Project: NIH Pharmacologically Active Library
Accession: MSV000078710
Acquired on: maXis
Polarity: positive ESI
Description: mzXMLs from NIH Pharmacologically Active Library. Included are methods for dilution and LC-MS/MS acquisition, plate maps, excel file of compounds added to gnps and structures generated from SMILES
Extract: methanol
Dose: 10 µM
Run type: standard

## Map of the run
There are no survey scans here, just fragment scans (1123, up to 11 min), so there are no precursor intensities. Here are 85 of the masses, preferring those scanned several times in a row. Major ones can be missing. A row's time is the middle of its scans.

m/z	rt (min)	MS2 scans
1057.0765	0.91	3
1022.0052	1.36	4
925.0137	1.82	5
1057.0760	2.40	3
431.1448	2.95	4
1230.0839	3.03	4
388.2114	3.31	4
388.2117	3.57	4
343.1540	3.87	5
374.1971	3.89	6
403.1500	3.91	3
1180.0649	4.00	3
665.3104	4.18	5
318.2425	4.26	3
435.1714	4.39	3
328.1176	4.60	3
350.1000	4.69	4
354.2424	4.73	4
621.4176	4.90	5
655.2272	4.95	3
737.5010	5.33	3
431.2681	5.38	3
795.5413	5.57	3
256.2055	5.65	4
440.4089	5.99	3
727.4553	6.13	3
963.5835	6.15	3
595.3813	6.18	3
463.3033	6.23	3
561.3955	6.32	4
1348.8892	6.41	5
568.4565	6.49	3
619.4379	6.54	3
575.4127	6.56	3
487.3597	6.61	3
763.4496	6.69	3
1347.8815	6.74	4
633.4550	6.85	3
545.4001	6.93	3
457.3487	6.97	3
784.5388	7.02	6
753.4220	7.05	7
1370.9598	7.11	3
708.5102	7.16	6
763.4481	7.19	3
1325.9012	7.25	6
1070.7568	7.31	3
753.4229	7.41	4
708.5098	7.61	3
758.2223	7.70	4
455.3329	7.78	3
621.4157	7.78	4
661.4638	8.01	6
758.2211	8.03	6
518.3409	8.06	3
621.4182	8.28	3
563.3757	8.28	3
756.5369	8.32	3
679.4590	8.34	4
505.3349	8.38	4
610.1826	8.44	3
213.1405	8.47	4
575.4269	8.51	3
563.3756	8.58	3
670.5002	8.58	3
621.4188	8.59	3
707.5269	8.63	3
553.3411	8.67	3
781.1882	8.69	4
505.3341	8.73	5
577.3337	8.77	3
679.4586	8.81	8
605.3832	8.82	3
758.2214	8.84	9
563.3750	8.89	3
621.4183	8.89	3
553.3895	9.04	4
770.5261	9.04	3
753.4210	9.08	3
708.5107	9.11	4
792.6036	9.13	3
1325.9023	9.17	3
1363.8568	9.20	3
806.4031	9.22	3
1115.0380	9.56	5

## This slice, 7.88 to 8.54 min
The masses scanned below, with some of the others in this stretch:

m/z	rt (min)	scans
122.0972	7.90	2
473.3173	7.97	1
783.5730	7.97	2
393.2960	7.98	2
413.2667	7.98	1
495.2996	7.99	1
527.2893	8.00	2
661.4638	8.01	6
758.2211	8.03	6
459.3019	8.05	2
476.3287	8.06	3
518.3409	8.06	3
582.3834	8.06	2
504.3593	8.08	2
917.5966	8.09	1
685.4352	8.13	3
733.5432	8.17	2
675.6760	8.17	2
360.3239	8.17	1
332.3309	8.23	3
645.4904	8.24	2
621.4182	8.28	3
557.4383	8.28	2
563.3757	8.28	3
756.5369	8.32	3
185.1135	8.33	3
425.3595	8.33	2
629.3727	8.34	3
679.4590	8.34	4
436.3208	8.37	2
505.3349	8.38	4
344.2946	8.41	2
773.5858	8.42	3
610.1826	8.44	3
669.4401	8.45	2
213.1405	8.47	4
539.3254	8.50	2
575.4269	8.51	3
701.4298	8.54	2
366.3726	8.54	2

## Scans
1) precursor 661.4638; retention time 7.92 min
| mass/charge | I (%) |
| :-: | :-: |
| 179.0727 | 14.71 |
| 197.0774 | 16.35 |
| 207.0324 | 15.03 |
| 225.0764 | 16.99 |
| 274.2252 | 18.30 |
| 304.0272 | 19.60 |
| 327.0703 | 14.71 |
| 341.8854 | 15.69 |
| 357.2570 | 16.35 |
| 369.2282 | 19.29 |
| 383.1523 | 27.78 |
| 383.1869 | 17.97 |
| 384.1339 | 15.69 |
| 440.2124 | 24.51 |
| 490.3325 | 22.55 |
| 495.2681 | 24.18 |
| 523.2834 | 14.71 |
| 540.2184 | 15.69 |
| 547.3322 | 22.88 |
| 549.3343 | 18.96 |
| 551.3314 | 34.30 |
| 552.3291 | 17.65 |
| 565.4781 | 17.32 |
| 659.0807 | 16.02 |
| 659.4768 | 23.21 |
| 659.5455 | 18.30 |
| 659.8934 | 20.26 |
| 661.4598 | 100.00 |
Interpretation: Best ion formula, uncertain: C37H66NaO8+. This spectrum alone may not be enough to confirm it. Much of the strong signal is not assigned to this ion.

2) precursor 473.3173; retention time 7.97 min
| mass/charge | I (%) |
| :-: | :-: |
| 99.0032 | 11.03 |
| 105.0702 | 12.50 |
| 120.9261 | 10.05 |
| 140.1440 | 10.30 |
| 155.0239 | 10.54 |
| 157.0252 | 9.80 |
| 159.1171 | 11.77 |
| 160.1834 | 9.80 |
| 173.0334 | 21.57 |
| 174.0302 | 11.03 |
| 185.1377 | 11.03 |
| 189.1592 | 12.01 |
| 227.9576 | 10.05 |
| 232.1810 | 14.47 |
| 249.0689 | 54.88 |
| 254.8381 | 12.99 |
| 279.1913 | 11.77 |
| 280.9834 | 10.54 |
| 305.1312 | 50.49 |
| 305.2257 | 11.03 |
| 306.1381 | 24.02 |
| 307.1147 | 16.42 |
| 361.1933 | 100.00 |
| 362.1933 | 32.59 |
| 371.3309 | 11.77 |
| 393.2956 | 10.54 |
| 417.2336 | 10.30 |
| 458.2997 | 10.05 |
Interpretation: Best ion formula, uncertain: C29H46O3P+. A better scan would help confirm this.

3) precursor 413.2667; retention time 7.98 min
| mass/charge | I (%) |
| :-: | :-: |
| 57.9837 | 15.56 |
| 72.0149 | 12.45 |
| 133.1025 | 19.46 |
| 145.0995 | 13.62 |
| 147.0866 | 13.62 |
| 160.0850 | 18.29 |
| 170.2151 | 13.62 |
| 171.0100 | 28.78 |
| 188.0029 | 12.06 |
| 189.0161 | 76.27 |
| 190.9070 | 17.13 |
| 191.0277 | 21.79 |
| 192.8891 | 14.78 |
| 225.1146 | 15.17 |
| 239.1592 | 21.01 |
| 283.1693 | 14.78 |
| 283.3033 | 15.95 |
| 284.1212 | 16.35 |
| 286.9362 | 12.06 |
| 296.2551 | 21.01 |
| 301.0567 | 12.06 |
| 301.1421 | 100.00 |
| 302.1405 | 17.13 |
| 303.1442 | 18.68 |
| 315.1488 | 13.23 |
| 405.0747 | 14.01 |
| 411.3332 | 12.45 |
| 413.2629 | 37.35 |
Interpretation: Tentatively Diisooctyl phthalate, CC(C)CCCCCOC(=O)c1ccccc1C(=O)OCCCCCC(C)C or a related isomer (C24H38O4, [M+Na]+).

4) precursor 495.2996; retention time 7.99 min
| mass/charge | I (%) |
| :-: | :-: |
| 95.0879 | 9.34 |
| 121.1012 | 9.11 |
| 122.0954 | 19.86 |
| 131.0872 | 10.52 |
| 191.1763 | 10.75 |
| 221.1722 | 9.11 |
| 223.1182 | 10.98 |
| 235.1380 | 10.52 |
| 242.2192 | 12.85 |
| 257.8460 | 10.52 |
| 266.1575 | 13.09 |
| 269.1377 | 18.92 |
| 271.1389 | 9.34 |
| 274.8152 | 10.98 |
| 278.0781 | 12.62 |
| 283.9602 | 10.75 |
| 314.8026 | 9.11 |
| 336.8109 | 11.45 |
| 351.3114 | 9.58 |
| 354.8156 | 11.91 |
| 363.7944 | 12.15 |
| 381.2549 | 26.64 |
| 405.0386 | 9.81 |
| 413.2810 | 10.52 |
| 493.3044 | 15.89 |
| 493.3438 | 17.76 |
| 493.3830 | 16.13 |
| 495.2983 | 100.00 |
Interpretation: Composition C29H45NaO3P+; not identified further. This ion alone may not settle the call. Much of the strong signal is not assigned to this ion.

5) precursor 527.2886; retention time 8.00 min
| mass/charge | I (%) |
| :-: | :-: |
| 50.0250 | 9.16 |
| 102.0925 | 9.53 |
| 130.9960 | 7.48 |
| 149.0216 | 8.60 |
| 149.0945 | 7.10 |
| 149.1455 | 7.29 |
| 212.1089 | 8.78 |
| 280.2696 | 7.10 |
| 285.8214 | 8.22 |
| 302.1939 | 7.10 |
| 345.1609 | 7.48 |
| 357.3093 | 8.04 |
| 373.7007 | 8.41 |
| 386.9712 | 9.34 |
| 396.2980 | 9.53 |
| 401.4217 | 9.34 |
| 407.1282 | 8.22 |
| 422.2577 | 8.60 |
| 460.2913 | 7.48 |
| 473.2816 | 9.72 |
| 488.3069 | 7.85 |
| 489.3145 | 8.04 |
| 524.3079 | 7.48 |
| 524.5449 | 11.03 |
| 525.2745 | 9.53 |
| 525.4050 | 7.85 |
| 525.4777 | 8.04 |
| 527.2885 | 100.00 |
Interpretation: Best ion formula, uncertain: C29H45NaO5P+. This ion alone may not settle the call.

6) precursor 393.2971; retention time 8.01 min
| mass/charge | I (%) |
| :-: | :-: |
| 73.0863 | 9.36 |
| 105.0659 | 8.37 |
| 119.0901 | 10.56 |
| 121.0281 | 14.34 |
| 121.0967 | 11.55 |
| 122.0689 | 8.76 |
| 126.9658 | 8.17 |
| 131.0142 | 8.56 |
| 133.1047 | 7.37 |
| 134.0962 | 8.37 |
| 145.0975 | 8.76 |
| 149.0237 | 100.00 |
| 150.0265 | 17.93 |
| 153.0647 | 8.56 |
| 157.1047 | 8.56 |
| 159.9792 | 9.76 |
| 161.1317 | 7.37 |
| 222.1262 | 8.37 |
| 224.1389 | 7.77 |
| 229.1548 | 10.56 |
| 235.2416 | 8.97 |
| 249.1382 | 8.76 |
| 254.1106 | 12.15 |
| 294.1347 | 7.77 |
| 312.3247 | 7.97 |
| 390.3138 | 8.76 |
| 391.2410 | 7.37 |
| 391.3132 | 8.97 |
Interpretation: Best ion formula, uncertain: C22H42NaO4+. A better scan would help confirm this.

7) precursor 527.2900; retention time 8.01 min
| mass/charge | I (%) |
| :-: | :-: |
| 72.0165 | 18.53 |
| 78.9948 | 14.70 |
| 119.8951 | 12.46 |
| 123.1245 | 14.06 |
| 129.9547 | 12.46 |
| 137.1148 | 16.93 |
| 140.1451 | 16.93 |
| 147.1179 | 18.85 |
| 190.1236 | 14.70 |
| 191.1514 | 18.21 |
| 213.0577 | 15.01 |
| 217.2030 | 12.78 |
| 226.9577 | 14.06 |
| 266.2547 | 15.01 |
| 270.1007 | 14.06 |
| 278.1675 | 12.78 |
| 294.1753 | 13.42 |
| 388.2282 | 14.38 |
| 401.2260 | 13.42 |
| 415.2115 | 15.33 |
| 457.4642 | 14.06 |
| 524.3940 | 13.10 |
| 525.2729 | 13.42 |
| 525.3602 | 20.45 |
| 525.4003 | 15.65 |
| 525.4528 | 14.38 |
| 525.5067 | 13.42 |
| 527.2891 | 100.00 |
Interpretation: Best ion formula, uncertain: C29H45NaO5P+. This ion alone may not settle the call.

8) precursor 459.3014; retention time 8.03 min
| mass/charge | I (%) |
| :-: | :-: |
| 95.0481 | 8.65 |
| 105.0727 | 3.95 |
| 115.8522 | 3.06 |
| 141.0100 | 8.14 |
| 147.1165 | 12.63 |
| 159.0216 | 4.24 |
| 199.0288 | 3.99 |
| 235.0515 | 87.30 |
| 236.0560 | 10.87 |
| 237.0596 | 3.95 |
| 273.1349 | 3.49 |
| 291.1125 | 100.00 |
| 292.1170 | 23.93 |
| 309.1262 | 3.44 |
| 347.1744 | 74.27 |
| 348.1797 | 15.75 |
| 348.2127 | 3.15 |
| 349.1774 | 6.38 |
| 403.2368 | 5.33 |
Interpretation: Likely formula C28H43O3P ([M+H]+, ion C28H44O3P+). Class: Benzene and substituted derivatives.
Ranked candidates for C28H43O3P [M+H]+: bis(2,4-ditert-butylphenyl) hydrogen phosphite, CC(C)(C)c1ccc(OP(O)Oc2ccc(C(C)(C)C)cc2C(C)(C)C)c(C(C)(C)C)c1: 0.49 | bis(3,5-ditert-butylphenyl) hydrogen phosphite, CC(C)(C)c1cc(OP(O)Oc2cc(C(C)(C)C)cc(C(C)(C)C)c2)cc(C(C)(C)C)c1: 0.03 | bis(3,4-ditert-butylphenyl) hydrogen phosphite, CC(C)(C)c1ccc(OP(O)Oc2ccc(C(C)(C)C)c(C(C)(C)C)c2)cc1C(C)(C)C: 0.03 | something else: 0.45
Assigned peaks: 403.2368 C24H36O3P+ (loss of C4H8) | 347.1744 C20H28O3P+ (loss of C8H16) | 291.1125 C16H20O3P+ (loss of C12H24) | 147.1165 C11H15+

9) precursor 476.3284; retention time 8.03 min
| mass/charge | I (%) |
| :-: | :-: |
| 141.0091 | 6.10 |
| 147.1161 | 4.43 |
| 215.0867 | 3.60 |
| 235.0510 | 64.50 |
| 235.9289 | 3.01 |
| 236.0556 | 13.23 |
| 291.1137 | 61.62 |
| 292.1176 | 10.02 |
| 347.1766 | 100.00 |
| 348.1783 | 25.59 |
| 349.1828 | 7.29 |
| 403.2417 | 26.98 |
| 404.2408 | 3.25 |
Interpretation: Appears at about the same time as scan 8, and together they fit one molecule, C28H43O3P, as [M+H]+ there and [M+NH4]+ here. Tentatively bis(2,4-ditert-butylphenyl) hydrogen phosphite, CC(C)(C)c1ccc(OP(O)Oc2ccc(C(C)(C)C)cc2C(C)(C)C)c(C(C)(C)C)c1 (C28H43O3P, [M+NH4]+). Class: Benzene and substituted derivatives.
Ranked candidates for C28H43O3P [M+NH4]+: bis(2,4-ditert-butylphenyl) hydrogen phosphite, CC(C)(C)c1ccc(OP(O)Oc2ccc(C(C)(C)C)cc2C(C)(C)C)c(C(C)(C)C)c1: 0.56 | something else: 0.44
Assigned peaks: 403.2417 C24H36O3P+ (loss of C4H11N) | 347.1766 C20H28O3P+ (loss of C8H19N) | 291.1137 C16H20O3P+ (loss of C12H27N) | 147.1161 C11H15+

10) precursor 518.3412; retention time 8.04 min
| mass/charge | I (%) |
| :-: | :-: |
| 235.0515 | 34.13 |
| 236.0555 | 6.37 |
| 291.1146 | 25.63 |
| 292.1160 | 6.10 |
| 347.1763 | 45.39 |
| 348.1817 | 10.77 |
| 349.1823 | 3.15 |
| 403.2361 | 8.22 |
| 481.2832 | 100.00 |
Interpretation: Likely formula C30H45O4P ([M+NH4]+, ion C30H49NO4P+).

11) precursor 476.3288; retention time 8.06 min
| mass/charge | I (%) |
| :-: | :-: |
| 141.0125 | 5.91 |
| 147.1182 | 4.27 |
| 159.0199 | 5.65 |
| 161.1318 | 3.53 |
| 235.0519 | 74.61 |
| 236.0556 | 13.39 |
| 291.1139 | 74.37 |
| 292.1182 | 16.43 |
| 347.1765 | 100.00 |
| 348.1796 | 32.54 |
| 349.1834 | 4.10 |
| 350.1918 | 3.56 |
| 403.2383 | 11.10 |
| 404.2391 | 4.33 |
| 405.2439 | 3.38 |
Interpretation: Comes out with scan 8, and together they fit one molecule, C28H43O3P, as [M+H]+ there and [M+NH4]+ here. Tentatively bis(2,4-ditert-butylphenyl) hydrogen phosphite, CC(C)(C)c1ccc(OP(O)Oc2ccc(C(C)(C)C)cc2C(C)(C)C)c(C(C)(C)C)c1 (C28H43O3P, [M+NH4]+). Class: Benzene and substituted derivatives.
Ranked candidates for C28H43O3P [M+NH4]+: bis(2,4-ditert-butylphenyl) hydrogen phosphite, CC(C)(C)c1ccc(OP(O)Oc2ccc(C(C)(C)C)cc2C(C)(C)C)c(C(C)(C)C)c1: 0.56 | something else: 0.44
Assigned peaks: 403.2383 C24H36O3P+ (loss of C4H11N) | 347.1765 C20H28O3P+ (loss of C8H19N) | 291.1139 C16H20O3P+ (loss of C12H27N) | 159.0199 C6H8O3P+ | 147.1182 C11H15+

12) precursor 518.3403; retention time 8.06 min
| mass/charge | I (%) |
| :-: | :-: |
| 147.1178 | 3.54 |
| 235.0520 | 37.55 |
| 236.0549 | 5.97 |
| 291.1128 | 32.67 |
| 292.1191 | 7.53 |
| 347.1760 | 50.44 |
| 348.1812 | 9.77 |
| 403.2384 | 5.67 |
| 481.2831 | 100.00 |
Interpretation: Likely formula C30H45O4P ([M+NH4]+, ion C30H49NO4P+). Class: Benzene and substituted derivatives.
Ranked candidates for C30H45O4P [M+NH4]+: CC(=O)OP(Oc1ccc(C(C)(C)C)cc1C(C)(C)C)Oc1ccc(C(C)(C)C)cc1C(C)(C)C (in silico): 0.14 | something else: 0.86
Assigned peaks: 403.2384 C24H36O3P+ (loss of C6H13NO) | 347.1760 C20H28O3P+ (loss of C10H21NO) | 291.1128 C16H20O3P+

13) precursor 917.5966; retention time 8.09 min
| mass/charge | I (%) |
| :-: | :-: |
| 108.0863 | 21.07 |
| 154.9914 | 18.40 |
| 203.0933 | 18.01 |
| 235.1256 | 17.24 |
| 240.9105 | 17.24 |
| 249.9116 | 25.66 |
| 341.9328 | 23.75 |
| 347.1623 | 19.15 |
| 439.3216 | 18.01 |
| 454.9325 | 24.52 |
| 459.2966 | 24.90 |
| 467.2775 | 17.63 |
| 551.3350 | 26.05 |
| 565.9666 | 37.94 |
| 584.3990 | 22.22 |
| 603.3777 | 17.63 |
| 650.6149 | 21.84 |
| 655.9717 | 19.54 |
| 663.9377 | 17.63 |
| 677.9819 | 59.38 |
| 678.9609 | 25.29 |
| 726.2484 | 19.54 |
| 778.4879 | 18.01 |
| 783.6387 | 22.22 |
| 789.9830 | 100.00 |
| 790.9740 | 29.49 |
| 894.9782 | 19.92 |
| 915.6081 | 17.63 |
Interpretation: Comes out with scan 9, and the two masses fit one molecule, C28H43O3P, as [M+NH4]+ there and [2M+H]+ here. That would make the ion C56H87O6P2+.

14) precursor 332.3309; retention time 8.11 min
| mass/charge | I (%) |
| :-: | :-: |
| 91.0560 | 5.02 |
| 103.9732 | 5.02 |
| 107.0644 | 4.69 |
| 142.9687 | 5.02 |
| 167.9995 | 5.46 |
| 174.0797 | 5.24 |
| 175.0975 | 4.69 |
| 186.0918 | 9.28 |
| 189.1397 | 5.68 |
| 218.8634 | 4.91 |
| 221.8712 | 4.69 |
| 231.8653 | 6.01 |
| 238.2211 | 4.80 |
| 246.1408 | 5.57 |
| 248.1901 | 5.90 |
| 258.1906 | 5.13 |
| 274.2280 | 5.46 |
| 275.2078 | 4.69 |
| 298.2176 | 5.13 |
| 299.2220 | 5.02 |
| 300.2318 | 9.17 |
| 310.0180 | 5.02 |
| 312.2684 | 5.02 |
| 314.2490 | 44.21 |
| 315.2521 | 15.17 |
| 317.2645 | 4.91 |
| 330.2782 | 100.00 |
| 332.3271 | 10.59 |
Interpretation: Best ion formula, uncertain: C23H42N+. A better scan would help confirm this. Much of the strong signal is not assigned to this ion.

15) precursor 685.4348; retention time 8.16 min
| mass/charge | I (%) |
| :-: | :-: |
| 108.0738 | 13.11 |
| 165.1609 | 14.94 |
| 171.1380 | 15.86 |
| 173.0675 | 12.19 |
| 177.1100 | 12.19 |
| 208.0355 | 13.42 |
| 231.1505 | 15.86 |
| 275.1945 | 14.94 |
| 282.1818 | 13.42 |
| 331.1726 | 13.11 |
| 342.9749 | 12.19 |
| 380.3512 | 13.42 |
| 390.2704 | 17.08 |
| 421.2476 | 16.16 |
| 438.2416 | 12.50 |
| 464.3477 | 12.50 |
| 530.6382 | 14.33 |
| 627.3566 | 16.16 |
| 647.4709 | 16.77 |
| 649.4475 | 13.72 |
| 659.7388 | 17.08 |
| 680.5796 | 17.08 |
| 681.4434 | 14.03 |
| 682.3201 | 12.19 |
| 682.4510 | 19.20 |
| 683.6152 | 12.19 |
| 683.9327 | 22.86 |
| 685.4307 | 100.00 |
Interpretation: Best ion formula, uncertain: C42H63NaO4P+. This ion alone may not settle the call.

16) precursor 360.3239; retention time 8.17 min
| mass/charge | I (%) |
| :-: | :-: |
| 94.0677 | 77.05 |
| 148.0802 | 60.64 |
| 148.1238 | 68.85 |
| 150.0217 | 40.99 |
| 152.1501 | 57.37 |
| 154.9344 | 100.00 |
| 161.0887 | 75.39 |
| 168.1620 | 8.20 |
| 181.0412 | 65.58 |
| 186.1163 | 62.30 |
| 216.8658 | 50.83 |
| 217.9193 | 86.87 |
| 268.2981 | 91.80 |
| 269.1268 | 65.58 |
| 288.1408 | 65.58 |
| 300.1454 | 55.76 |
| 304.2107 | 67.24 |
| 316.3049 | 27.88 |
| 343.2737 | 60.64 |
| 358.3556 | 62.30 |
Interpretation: Best ion formula, uncertain: C22H43NNaO+. This ion alone may not settle the call. Much of the strong signal is not assigned to this ion.

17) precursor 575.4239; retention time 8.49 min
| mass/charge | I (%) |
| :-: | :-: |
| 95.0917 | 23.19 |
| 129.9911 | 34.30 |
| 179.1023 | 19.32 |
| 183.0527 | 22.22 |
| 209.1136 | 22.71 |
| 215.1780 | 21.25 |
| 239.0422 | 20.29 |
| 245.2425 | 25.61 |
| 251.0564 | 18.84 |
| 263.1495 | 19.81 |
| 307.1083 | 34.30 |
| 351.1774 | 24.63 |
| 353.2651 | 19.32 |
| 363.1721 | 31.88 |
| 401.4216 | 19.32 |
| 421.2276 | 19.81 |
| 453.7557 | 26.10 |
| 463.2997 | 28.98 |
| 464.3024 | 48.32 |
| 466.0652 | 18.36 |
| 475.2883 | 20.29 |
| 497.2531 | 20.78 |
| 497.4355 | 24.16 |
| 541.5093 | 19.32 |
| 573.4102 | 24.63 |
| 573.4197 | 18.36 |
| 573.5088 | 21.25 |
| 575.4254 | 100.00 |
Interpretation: Best ion formula, uncertain: C33H60NaO6+. A better scan would help confirm this.

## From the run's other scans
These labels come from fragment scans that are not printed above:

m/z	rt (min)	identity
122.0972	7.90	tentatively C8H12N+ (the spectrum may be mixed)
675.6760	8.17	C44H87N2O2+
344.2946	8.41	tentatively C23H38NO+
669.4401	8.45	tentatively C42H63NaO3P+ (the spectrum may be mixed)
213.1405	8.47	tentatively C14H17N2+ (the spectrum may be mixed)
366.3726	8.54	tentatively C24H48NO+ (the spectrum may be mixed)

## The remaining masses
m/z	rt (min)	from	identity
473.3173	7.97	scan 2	tentatively C29H46O3P+
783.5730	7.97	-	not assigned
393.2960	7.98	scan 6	tentatively C22H42NaO4+
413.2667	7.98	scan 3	tentatively Diisooctyl phthalate or an isomer, C24H38O4 [M+Na]+, usually a lab contaminant
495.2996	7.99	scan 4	probably C29H45NaO3P+ (the spectrum may be mixed)
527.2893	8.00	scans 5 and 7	tentatively C29H45NaO5P+
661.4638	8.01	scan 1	tentatively C37H66NaO8+ (the spectrum may be mixed)
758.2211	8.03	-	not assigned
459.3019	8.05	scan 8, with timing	probably [M+H]+ of the molecule that gives 476.3287 (C28H43O3P), usually a lab contaminant
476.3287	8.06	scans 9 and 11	tentatively bis(2,4-ditert-butylphenyl) hydrogen phosphite, C28H43O3P [M+NH4]+, usually a lab contaminant
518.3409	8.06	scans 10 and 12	probably C30H45O4P [M+NH4]+
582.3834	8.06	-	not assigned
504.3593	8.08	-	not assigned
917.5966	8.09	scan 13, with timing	probably [2M+H]+ of the molecule that gives 476.3287 (C28H43O3P), usually a lab contaminant
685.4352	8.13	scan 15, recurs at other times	tentatively C42H63NaO4P+ (perhaps background, or a peak's tail)
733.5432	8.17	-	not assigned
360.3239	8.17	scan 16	tentatively C22H43NNaO+ (the spectrum may be mixed)
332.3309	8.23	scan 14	tentatively C23H42N+ (the spectrum may be mixed)
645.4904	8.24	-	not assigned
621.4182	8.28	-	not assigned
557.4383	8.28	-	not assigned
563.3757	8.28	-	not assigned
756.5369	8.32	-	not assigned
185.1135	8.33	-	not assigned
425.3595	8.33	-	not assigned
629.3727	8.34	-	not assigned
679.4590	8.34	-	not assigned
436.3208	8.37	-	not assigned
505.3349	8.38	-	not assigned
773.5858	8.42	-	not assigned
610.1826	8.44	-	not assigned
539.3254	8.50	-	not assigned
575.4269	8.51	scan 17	tentatively C33H60NaO6+
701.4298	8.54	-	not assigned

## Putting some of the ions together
- At 8.06 min, 3 masses probably come from one molecule, tentatively bis(2,4-ditert-butylphenyl) hydrogen phosphite (C28H43O3P), usually a lab contaminant: 476.3287 [M+NH4]+, 459.3019 [M+H]+ and 917.5966 [2M+H]+.